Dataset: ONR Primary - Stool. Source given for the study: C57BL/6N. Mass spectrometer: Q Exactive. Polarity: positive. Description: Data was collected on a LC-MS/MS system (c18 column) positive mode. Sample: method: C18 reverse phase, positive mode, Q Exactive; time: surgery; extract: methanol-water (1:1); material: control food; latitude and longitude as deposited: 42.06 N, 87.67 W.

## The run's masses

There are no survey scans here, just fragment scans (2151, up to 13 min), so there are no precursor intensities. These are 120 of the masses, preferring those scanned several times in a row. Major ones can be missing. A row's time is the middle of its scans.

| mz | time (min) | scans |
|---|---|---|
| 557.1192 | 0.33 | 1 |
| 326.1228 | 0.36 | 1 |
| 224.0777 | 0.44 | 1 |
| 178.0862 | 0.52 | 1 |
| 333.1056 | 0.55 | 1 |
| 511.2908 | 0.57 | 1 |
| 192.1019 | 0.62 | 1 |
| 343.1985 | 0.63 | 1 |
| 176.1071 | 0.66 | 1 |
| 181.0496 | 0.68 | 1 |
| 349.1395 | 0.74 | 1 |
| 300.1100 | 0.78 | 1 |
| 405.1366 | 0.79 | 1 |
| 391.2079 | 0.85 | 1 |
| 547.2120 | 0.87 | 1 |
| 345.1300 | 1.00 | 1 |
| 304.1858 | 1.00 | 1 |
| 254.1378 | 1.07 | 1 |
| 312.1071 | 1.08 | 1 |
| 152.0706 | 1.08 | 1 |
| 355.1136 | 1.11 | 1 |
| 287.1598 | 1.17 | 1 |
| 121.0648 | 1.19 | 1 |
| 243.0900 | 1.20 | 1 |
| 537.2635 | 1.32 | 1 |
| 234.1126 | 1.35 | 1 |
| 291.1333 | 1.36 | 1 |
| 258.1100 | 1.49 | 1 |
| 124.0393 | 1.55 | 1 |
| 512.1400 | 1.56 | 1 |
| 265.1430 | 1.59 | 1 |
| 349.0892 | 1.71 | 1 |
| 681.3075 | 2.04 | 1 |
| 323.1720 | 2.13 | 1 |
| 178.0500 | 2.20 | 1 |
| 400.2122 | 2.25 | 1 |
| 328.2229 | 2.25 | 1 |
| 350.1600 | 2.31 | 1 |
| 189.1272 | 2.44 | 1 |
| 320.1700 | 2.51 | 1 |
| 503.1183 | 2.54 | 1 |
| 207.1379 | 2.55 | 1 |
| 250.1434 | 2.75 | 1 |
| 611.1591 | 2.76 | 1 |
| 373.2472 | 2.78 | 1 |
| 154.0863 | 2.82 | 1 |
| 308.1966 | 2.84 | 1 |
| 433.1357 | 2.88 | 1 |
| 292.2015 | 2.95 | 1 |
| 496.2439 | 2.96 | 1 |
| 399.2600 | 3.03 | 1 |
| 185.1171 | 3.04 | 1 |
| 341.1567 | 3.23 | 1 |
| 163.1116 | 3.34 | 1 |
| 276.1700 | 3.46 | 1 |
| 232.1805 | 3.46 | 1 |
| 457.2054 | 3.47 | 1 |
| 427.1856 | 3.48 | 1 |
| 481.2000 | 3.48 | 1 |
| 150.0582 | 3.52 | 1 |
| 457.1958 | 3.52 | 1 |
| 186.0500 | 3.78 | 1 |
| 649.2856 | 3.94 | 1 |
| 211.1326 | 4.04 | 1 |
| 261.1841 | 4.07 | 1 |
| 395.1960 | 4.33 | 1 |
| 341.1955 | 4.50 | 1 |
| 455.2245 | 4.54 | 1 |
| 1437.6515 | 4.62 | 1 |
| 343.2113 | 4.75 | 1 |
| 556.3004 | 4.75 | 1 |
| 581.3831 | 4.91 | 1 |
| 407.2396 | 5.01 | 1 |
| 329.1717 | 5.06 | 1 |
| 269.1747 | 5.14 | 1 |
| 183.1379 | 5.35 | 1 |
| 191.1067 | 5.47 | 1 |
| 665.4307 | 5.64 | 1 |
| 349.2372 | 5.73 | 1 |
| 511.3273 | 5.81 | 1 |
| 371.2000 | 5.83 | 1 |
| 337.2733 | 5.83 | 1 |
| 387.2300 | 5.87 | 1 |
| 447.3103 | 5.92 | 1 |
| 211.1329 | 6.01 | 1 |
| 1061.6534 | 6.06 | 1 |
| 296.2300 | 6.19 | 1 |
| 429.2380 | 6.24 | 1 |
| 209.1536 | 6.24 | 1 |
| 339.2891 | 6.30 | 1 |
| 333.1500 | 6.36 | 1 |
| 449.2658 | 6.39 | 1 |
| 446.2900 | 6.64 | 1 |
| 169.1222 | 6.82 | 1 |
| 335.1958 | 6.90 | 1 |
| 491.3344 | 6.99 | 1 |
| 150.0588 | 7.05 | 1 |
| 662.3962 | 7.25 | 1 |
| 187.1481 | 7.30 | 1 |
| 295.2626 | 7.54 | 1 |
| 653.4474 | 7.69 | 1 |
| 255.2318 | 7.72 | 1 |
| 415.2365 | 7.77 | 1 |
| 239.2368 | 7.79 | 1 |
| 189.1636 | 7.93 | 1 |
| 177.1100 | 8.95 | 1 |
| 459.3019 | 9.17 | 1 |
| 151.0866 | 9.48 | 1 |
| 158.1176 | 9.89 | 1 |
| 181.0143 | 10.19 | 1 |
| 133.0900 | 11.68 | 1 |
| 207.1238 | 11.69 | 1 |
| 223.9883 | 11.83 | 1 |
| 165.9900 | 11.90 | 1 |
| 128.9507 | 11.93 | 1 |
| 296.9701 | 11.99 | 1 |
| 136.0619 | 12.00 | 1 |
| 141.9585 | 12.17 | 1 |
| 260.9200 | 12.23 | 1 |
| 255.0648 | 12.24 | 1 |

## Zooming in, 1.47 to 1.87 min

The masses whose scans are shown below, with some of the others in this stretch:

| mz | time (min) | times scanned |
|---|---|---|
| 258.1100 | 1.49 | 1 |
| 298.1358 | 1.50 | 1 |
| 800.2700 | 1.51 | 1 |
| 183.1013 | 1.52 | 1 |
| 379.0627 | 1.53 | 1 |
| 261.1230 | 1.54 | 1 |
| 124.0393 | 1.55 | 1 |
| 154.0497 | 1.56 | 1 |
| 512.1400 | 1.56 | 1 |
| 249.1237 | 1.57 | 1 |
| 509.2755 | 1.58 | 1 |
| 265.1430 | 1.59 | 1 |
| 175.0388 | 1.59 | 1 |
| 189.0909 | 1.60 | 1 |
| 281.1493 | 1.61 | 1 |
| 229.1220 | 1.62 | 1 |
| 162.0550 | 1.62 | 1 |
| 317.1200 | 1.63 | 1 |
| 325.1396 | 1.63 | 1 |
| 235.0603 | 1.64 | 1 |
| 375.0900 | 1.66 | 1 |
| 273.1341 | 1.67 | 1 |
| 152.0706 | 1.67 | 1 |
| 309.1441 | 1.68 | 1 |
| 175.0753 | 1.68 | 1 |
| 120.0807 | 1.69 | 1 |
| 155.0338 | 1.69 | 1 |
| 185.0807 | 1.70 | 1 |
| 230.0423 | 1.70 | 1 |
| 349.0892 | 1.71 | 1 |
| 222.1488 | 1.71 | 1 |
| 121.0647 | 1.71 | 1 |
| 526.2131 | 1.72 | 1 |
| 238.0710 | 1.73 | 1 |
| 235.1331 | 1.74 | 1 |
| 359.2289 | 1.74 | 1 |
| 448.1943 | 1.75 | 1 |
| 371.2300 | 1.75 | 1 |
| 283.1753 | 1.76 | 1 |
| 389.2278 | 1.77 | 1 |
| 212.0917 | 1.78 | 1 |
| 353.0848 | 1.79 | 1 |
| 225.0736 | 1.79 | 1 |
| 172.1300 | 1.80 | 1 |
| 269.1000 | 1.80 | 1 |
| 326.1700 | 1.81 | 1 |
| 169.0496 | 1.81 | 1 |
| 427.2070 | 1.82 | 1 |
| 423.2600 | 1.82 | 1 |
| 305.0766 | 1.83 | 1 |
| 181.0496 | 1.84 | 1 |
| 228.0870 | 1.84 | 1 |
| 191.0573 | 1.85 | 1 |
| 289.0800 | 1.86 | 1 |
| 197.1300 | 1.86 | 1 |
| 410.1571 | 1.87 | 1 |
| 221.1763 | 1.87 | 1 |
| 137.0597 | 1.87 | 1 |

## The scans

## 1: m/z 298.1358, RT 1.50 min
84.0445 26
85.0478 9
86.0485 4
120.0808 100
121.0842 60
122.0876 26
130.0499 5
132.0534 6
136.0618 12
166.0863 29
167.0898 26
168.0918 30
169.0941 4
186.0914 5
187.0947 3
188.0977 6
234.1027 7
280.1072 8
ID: Low-mass fragments fit 130.0499 C5H8NO3+, 120.0808 C8H10N+, 84.0445 C4H6NO+. Possible markers: 120.0808 (phenylalanine immonium), 84.0445 (glutamate or glutamine fragment).

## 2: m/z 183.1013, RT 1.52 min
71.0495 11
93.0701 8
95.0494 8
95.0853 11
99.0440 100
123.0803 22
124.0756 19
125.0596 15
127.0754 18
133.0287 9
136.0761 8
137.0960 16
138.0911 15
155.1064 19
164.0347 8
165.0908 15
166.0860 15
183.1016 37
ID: Ion formula C10H15O3+; adduct and structure open. Estimated probability 1.00.
Peak assignments: m/z 71.0495 C4H7O+ | m/z 93.0701 C7H9+ loss of C3H6O3 | m/z 95.0494 C6H7O+ loss of C4H8O2 | m/z 95.0853 C7H11+ loss of C3H4O3 | m/z 99.0440 C5H7O2+ loss of C5H8O | m/z 123.0803 C8H11O+ loss of C2H4O2 | m/z 125.0596 C7H9O2+ loss of C3H6O | m/z 127.0754 C7H11O2+ loss of C3H4O | m/z 137.0960 C9H13O+ loss of CH2O2 | m/z 155.1064 C9H15O2+ loss of CO | m/z 165.0908 C10H13O2+ loss of H2O | m/z 183.1016 C10H15O3+ (precursor)

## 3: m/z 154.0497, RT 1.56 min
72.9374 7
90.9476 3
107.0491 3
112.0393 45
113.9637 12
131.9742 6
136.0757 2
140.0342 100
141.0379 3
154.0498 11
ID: C7H8NO3+; most likely C7H7NO3 as [M+H]+. No structure assigned. Estimated probability 0.95.
Peak assignments: m/z 112.0393 C5H6NO2+ loss of C2H2O | m/z 140.0342 C6H6NO3+ loss of CH2 | m/z 154.0498 C7H8NO3+ (precursor)

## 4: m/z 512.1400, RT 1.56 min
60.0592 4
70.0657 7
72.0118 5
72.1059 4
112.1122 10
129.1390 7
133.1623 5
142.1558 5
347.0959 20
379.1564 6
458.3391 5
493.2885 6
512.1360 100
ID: Low-mass fragments fit 129.1390 C7H17N2+, 112.1122 C7H14N+, 70.0657 C4H8N+. Possible markers: 70.0657 (proline immonium).

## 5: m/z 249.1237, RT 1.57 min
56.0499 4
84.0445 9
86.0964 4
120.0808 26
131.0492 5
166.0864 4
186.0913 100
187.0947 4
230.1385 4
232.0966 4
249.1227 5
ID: Neutral losses: C5H7NO3 to 120.0808. Ranked ion formulas (unconfirmed): C13H17N2O3+ 0.88. The first would be C13H16N2O3 as [M+H]+. If C13H17N2O3+: assigned product ions: 232.0966 C13H14NO3+, 186.0913 C12H12NO+, 166.0864 C9H12NO2+, 131.0492 C9H7O+, 120.0808 C8H10N+, 86.0964 C5H12N+, 84.0445 C4H6NO+, 56.0499 C3H6N+.

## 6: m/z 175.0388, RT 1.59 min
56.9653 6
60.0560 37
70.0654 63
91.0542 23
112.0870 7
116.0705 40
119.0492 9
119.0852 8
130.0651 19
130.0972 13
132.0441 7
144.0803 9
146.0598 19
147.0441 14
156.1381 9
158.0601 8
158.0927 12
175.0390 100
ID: Neutral losses: CO to 147.0441. Low-mass fragments fit 70.0654 C4H8N+. Possible markers: 70.0654 (proline immonium).

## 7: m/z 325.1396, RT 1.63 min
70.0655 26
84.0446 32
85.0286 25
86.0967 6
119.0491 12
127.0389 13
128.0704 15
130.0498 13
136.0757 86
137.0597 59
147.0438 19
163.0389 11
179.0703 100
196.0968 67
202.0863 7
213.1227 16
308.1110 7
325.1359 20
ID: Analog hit: Glutamyltyrosine | NC(CCC(O)=NC(Cc1ccc(O)cc1)C(=O)O)C(=O)O | [M+H]+ | delta +14.0157 | +CH2. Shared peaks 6, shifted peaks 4. That gives C15H20N2O6 ([M+H]+). The formula is firmer than the structure.
Peak assignments: m/z 84.0446 C4H6NO+ | m/z 119.0491 C8H7O+ | m/z 130.0498 C5H8NO3+ | m/z 136.0757 C8H10NO+ | m/z 137.0597 C8H9O2+ | m/z 147.0438 C9H7O2+ | m/z 179.0703 C10H11O3+ | m/z 196.0968 C10H14NO3+ | m/z 202.0863 C12H12NO2+ | m/z 325.1359 C15H21N2O6+ (precursor)

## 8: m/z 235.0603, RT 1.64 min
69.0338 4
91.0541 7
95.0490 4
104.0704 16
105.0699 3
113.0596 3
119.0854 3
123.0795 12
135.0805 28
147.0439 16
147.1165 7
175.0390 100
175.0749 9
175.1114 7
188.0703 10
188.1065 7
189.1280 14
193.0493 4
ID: Best ion formula, uncertain: C12H11O5+. Estimated probability 0.80.
Peak assignments: m/z 91.0541 C7H7+ | m/z 95.0490 C6H7O+ | m/z 135.0805 C9H11O+ loss of C3O4 | m/z 147.0439 C9H7O2+ loss of C3H4O3 | m/z 175.0390 C10H7O3+ loss of C2H4O2 | m/z 193.0493 C10H9O4+ loss of C2H2O

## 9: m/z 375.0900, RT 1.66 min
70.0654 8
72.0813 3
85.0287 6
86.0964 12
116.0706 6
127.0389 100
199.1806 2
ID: Low-mass fragments fit 127.0389 C6H7O3+, 116.0706 C5H10NO2+, 86.0964 C5H12N+, 85.0287 C4H5O2+, 70.0654 C4H8N+.

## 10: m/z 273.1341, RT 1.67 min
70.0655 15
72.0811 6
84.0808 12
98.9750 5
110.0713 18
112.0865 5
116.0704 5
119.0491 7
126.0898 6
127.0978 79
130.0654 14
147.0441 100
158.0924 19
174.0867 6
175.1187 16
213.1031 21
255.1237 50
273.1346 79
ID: C14H17N4O2+; most likely C14H16N4O2 as [M+H]+. No structure assigned. Estimated probability 0.93.
Peak assignments: m/z 70.0655 C4H8N+ | m/z 72.0811 C4H10N+ | m/z 84.0808 C5H10N+ | m/z 110.0713 C5H8N3+ | m/z 112.0865 C5H10N3+ | m/z 116.0704 C5H10NO2+ | m/z 119.0491 C8H7O+ | m/z 127.0978 C5H11N4+ | m/z 130.0654 C9H8N+ | m/z 147.0441 C9H7O2+ | m/z 158.0924 C6H12N3O2+ | m/z 213.1031 C13H13N2O+ loss of CH4N2O | m/z 255.1237 C14H15N4O+ loss of H2O | m/z 273.1346 C14H17N4O2+ (precursor)

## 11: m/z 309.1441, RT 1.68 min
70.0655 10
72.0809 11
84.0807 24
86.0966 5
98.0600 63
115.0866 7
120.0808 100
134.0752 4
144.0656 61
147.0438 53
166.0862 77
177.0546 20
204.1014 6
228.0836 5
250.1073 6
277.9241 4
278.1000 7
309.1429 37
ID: C15H21N2O5+; most likely C15H20N2O5 as [M+H]+. No structure assigned. Estimated probability 0.99. Likely class: Carboxylic acids and derivatives.
Possible structures for C15H20N2O5 [M+H]+ (probability): CNC(CCC(=O)NC(Cc1ccccc1)C(=O)O)C(=O)O (in silico): 0.17 | none of these: 0.83
Peak assignments: m/z 70.0655 C4H8N+ | m/z 72.0809 C4H10N+ | m/z 84.0807 C5H10N+ | m/z 86.0966 C5H12N+ | m/z 98.0600 C5H8NO+ | m/z 115.0866 C5H11N2O+ | m/z 120.0808 C8H10N+ | m/z 144.0656 C6H10NO3+ | m/z 147.0438 C9H7O2+ | m/z 166.0862 C9H12NO2+ | m/z 177.0546 C10H9O3+ | m/z 204.1014 C12H14NO2+ | m/z 250.1073 C13H16NO4+ loss of C2H5NO | m/z 309.1429 C15H21N2O5+ (precursor)

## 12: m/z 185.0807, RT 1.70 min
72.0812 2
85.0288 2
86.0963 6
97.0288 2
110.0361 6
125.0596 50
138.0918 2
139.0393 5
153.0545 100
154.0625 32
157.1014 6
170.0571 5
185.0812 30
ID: Neutral formula C9H12O4 ([M+H]+); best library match 3,4,5-Trimethoxyphenol, SMILES COc1cc(O)cc(OC)c1OC. Belongs to Benzenoids / Phenols.
Peak assignments: m/z 125.0596 C7H9O2+ loss of C2H4O2 | m/z 139.0393 C7H7O3+ loss of C2H6O | m/z 153.0545 C8H9O3+ loss of CH4O | m/z 154.0625 C8H10O3+• | m/z 185.0812 C9H13O4+ (precursor)

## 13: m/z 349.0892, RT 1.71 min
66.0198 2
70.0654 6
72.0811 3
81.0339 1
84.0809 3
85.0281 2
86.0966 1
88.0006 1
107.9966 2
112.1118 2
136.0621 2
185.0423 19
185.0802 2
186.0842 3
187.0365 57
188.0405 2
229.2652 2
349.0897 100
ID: Neutral losses: C6H10O5 to 187.0365. Low-mass fragments fit 72.0811 C4H10N+, 70.0654 C4H8N+.

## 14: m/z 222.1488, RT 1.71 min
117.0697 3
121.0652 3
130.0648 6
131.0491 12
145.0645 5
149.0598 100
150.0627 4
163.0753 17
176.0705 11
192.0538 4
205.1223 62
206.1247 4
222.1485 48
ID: Ion formula C13H20NO2+; adduct and structure open. Estimated probability 1.00.
Peak assignments: m/z 145.0645 C10H9O+ | m/z 149.0598 C9H9O2+ loss of C4H11N | m/z 163.0753 C10H11O2+ loss of C3H9N | m/z 205.1223 C13H17O2+ loss of NH3 | m/z 222.1485 C13H20NO2+ (precursor)

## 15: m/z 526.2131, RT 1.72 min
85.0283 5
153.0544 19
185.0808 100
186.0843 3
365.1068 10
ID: Ion formula C21H36NO14+; adduct and structure open. Estimated probability 1.00.
Peak assignments: m/z 85.0283 C4H5O2+ | m/z 153.0544 C8H9O3+ | m/z 185.0808 C9H13O4+ | m/z 365.1068 C14H21O11+

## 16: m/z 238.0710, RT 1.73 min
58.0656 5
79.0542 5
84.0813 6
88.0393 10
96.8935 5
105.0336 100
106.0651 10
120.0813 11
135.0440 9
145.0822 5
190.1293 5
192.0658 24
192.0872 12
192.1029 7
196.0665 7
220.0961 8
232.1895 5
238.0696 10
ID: C11H12NO5+; most likely C11H11NO5 as [M+H]+. No structure assigned. Estimated probability 0.97.
Possible structures for C11H11NO5 [M+H]+ (probability): Benzoyl-aspartic acid, O=C(O)CC(NC(=O)c1ccccc1)C(=O)O: 0.49 | none of these: 0.51
Peak assignments: m/z 58.0656 C3H8N+ | m/z 79.0542 C6H7+ | m/z 88.0393 C3H6NO2+ | m/z 105.0336 C7H5O+ | m/z 106.0651 C7H8N+ | m/z 120.0813 C8H10N+ | m/z 135.0440 C8H7O2+ | m/z 192.0658 C10H10NO3+ loss of CH2O2 | m/z 238.0696 C11H12NO5+ (precursor)

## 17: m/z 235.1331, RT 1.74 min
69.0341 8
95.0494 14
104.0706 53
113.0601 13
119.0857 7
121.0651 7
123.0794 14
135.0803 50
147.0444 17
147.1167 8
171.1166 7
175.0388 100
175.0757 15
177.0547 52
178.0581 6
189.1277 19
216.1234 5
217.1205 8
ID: Best ion formula, uncertain: C14H19O3+. Estimated probability 0.86.
Peak assignments: m/z 69.0341 C4H5O+ | m/z 95.0494 C6H7O+ | m/z 113.0601 C6H9O2+ | m/z 119.0857 C9H11+ | m/z 121.0651 C8H9O+ | m/z 123.0794 C8H11O+ | m/z 135.0803 C9H11O+ | m/z 147.0444 C9H7O2+ loss of C5H12O | m/z 147.1167 C11H15+ loss of C3H4O3 | m/z 171.1166 C13H15+ loss of CH2O2 + H2O | m/z 175.0757 C11H11O2+ loss of C3H8O | m/z 177.0547 C10H9O3+ loss of C4H10 | m/z 189.1277 C13H17O+ loss of CH2O2

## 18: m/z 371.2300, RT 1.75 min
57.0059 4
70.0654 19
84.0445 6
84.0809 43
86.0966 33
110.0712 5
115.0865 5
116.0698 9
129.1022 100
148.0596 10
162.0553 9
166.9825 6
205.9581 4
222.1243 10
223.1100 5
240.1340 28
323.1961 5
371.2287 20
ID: Ion formula C17H31N4O5+; adduct and structure open. Estimated probability 1.00.
Possible structures (probability): Glu-Lys-Leu, CC(C)CC(NC(=O)C(CCCCN)NC(=O)C(N)CCC(=O)O)C(=O)O as [M+H-H2O]+: 0.06 | CC(C)CC(NC(=O)C(CCCCN)NC(=O)C1CCC(=O)N1)C(=O)O as [M+H]+ (in silico): 0.04 | Glu-Lys-Ile, CCC(C)C(NC(=O)C(CCCCN)NC(=O)C(N)CCC(=O)O)C(=O)O as [M+H-H2O]+: 0.04 | none of these: 0.86
Peak assignments: m/z 70.0654 C4H8N+ | m/z 84.0445 C4H6NO+ | m/z 84.0809 C5H10N+ | m/z 86.0966 C5H12N+ | m/z 110.0712 C5H8N3+ | m/z 115.0865 C5H11N2O+ | m/z 116.0698 C5H10NO2+ | m/z 129.1022 C6H13N2O+ | m/z 148.0596 C5H10NO4+ | m/z 162.0553 C9H8NO2+ | m/z 222.1243 C11H16N3O2+ | m/z 240.1340 C11H18N3O3+ | m/z 371.2287 C17H31N4O5+ (precursor)

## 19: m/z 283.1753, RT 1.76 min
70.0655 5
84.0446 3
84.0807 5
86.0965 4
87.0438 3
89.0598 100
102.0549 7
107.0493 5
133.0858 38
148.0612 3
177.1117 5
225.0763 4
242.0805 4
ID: Best structure, with high confidence: Hexaethylene glycol, OCCOCCOCCOCCOCCOCCO (C12H26O7, [M+H]+). Estimated probability 0.92. Likely class: Organooxygen compounds.
Possible structures for C12H26O7 [M+H]+ (probability): Hexaethylene glycol, OCCOCCOCCOCCOCCOCCO: 0.92 | none of these: 0.08
Peak assignments: m/z 89.0598 C4H9O2+ from *CCOCCO | m/z 107.0493 C7H7O+ | m/z 133.0858 C6H13O3+ from *CCOCCOCCO | m/z 177.1117 C8H17O4+ from *CCOCCOCCOCCO

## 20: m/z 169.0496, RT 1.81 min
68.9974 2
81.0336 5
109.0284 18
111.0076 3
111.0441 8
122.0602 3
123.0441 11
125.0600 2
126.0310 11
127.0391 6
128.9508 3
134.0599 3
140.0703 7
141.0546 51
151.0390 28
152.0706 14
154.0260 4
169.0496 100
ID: Ion formula C8H9O4+; adduct and structure open. Estimated probability 1.00.
Peak assignments: m/z 68.9974 C3HO2+ | m/z 81.0336 C5H5O+ loss of C3H4O3 | m/z 109.0284 C6H5O2+ loss of C2H4O2 | m/z 111.0076 C5H3O3+ loss of C3H6O | m/z 111.0441 C6H7O2+ loss of C2H2O2 | m/z 123.0441 C7H7O2+ loss of CH2O2 | m/z 125.0600 C7H9O2+ loss of CO2 | m/z 126.0310 C6H6O3+• | m/z 127.0391 C6H7O3+ loss of C2H2O | m/z 141.0546 C7H9O3+ loss of CO | m/z 151.0390 C8H7O3+ loss of H2O | m/z 169.0496 C8H9O4+ (precursor)

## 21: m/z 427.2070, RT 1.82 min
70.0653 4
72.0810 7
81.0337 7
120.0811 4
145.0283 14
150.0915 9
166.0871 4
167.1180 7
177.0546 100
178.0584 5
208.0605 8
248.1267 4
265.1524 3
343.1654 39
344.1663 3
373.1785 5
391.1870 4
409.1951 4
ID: C20H31N2O8+; most likely C20H30N2O8 as [M+H]+. No structure assigned. Estimated probability 0.92. Likely class: Cinnamic acids and derivatives.
Possible structures for C20H30N2O8 [M+H]+ (probability): COc1cc(C=CC(=O)NCCCCNCC(=O)C(O)C(O)C(O)CO)ccc1O (in silico): 0.21 | none of these: 0.79
Peak assignments: m/z 72.0810 C4H10N+ | m/z 81.0337 C5H5O+ | m/z 120.0811 C8H10N+ | m/z 145.0283 C9H5O2+ | m/z 150.0915 C9H12NO+ | m/z 166.0871 C9H12NO2+ | m/z 167.1180 C9H15N2O+ | m/z 177.0546 C10H9O3+ | m/z 208.0605 C10H10NO4+ | m/z 343.1654 C19H23N2O4+ | m/z 391.1870 C20H27N2O6+ loss of 2 H2O

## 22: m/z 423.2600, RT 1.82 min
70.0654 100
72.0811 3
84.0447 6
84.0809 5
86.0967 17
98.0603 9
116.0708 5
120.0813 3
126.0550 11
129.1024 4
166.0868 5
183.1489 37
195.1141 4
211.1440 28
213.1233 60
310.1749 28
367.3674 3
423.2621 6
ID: C21H35N4O5+; most likely C21H34N4O5 as [M+H]+. No structure assigned. Estimated probability 0.99. Likely class: Polypeptides.
Possible structures for C21H34N4O5 [M+H]+ (probability): CC(C)CC(N)C(=O)N1CCCC1C(=O)N1CCCC1C(=O)N1CCCC1C(=O)O (in silico): 0.12 | CCC(C)C(N)C(=O)N1CCCC1C(=O)N1CCCC1C(=O)N1CCCC1C(=O)O (in silico): 0.09 | none of these: 0.79
Peak assignments: m/z 70.0654 C4H8N+ | m/z 84.0447 C4H6NO+ | m/z 84.0809 C5H10N+ | m/z 86.0967 C5H12N+ | m/z 98.0603 C5H8NO+ | m/z 116.0708 C5H10NO2+ | m/z 126.0550 C6H8NO2+ | m/z 166.0868 C9H12NO2+ | m/z 183.1489 C10H19N2O+ | m/z 211.1440 C11H19N2O2+ | m/z 213.1233 C10H17N2O3+ | m/z 310.1749 C15H24N3O4+ | m/z 423.2621 C21H35N4O5+ (precursor)

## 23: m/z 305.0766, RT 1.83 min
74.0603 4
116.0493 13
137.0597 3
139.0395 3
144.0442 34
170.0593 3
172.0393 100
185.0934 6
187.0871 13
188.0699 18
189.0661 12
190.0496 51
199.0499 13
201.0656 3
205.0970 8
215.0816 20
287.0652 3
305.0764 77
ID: C14H13N2O6+; most likely C14H12N2O6 as [M+H]+. No structure assigned. Estimated probability 0.97. Likely class: Carboxylic acids and derivatives.
Possible structures for C14H12N2O6 [M+H]+ (probability): 2-(2-oxo-1,2-dihydroquinoline-4-carboxamido)succinic acid, O=C(O)CC(NC(=O)c1cc(O)nc2ccccc12)C(=O)O: 0.30 | none of these: 0.70
Peak assignments: m/z 116.0493 C8H6N+ | m/z 144.0442 C9H6NO+ | m/z 172.0393 C10H6NO2+ | m/z 187.0871 C11H11N2O+ | m/z 188.0699 C11H10NO2+ | m/z 189.0661 C10H9N2O2+ | m/z 190.0496 C10H8NO3+ | m/z 199.0499 C11H7N2O2+ | m/z 205.0970 C11H13N2O2+ loss of C3O4 | m/z 215.0816 C12H11N2O2+ loss of C2H2O4 | m/z 305.0764 C14H13N2O6+ (precursor)

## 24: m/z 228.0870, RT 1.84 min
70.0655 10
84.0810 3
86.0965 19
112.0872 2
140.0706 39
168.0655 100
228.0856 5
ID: Ion formula C10H14NO5+; adduct and structure open. Estimated probability 0.97.
Peak assignments: m/z 70.0655 C4H8N+ | m/z 140.0706 C7H10NO2+ loss of C3H4O3 | m/z 168.0655 C8H10NO3+ loss of C2H4O2 | m/z 228.0856 C10H14NO5+ (precursor)

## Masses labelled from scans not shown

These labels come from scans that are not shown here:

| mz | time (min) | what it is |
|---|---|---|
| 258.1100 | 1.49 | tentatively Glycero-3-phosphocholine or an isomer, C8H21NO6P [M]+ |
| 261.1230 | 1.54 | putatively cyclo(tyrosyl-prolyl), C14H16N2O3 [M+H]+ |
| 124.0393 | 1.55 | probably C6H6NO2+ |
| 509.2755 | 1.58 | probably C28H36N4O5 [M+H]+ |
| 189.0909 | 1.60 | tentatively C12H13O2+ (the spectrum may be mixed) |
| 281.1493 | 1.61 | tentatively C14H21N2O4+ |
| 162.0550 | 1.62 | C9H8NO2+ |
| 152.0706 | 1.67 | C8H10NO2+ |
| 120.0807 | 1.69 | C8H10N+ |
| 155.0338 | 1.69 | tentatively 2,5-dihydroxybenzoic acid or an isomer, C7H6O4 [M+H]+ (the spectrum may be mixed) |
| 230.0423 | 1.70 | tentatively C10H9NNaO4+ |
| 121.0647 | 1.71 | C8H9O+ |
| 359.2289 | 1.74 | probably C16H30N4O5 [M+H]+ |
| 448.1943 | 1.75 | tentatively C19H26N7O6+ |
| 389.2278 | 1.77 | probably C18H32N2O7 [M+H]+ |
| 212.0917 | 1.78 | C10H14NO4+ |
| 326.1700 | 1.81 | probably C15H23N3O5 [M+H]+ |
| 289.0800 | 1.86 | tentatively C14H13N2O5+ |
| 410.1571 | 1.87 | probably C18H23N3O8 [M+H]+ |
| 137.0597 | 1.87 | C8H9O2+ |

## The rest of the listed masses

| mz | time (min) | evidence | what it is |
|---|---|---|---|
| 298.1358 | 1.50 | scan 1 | not assigned |
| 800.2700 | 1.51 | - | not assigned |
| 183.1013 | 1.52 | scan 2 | C10H15O3+ |
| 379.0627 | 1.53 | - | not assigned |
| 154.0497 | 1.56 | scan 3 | probably C7H7NO3 [M+H]+ |
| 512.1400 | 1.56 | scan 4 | not assigned |
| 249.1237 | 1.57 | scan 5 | not assigned |
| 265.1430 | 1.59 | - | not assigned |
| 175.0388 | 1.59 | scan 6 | not assigned |
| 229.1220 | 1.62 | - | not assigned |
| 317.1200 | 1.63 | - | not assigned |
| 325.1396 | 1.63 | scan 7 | probably C15H20N2O6 [M+H]+ |
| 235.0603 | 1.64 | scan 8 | tentatively C12H11O5+ |
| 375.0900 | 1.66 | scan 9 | not assigned |
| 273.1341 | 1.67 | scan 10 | probably C14H16N4O2 [M+H]+ |
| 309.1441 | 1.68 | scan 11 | probably C15H20N2O5 [M+H]+ |
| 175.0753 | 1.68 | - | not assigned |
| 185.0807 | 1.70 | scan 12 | putatively 3,4,5-Trimethoxyphenol, C9H12O4 [M+H]+ |
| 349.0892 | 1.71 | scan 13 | not assigned |
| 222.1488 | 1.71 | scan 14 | C13H20NO2+ |
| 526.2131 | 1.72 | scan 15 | C21H36NO14+ |
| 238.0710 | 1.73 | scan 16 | probably C11H11NO5 [M+H]+ |
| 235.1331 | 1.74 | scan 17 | tentatively C14H19O3+ |
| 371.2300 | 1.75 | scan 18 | C17H31N4O5+ |
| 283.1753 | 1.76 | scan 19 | Hexaethylene glycol, C12H26O7 [M+H]+, usually a lab contaminant |
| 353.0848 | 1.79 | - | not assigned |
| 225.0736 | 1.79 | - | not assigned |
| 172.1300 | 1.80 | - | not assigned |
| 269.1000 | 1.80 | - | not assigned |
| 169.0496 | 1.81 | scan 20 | C8H9O4+ |
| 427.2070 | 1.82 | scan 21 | probably C20H30N2O8 [M+H]+ |
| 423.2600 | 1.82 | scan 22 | probably C21H34N4O5 [M+H]+ |
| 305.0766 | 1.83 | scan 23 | probably C14H12N2O6 [M+H]+ |
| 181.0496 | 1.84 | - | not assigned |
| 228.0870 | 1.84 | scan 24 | C10H14NO5+ |
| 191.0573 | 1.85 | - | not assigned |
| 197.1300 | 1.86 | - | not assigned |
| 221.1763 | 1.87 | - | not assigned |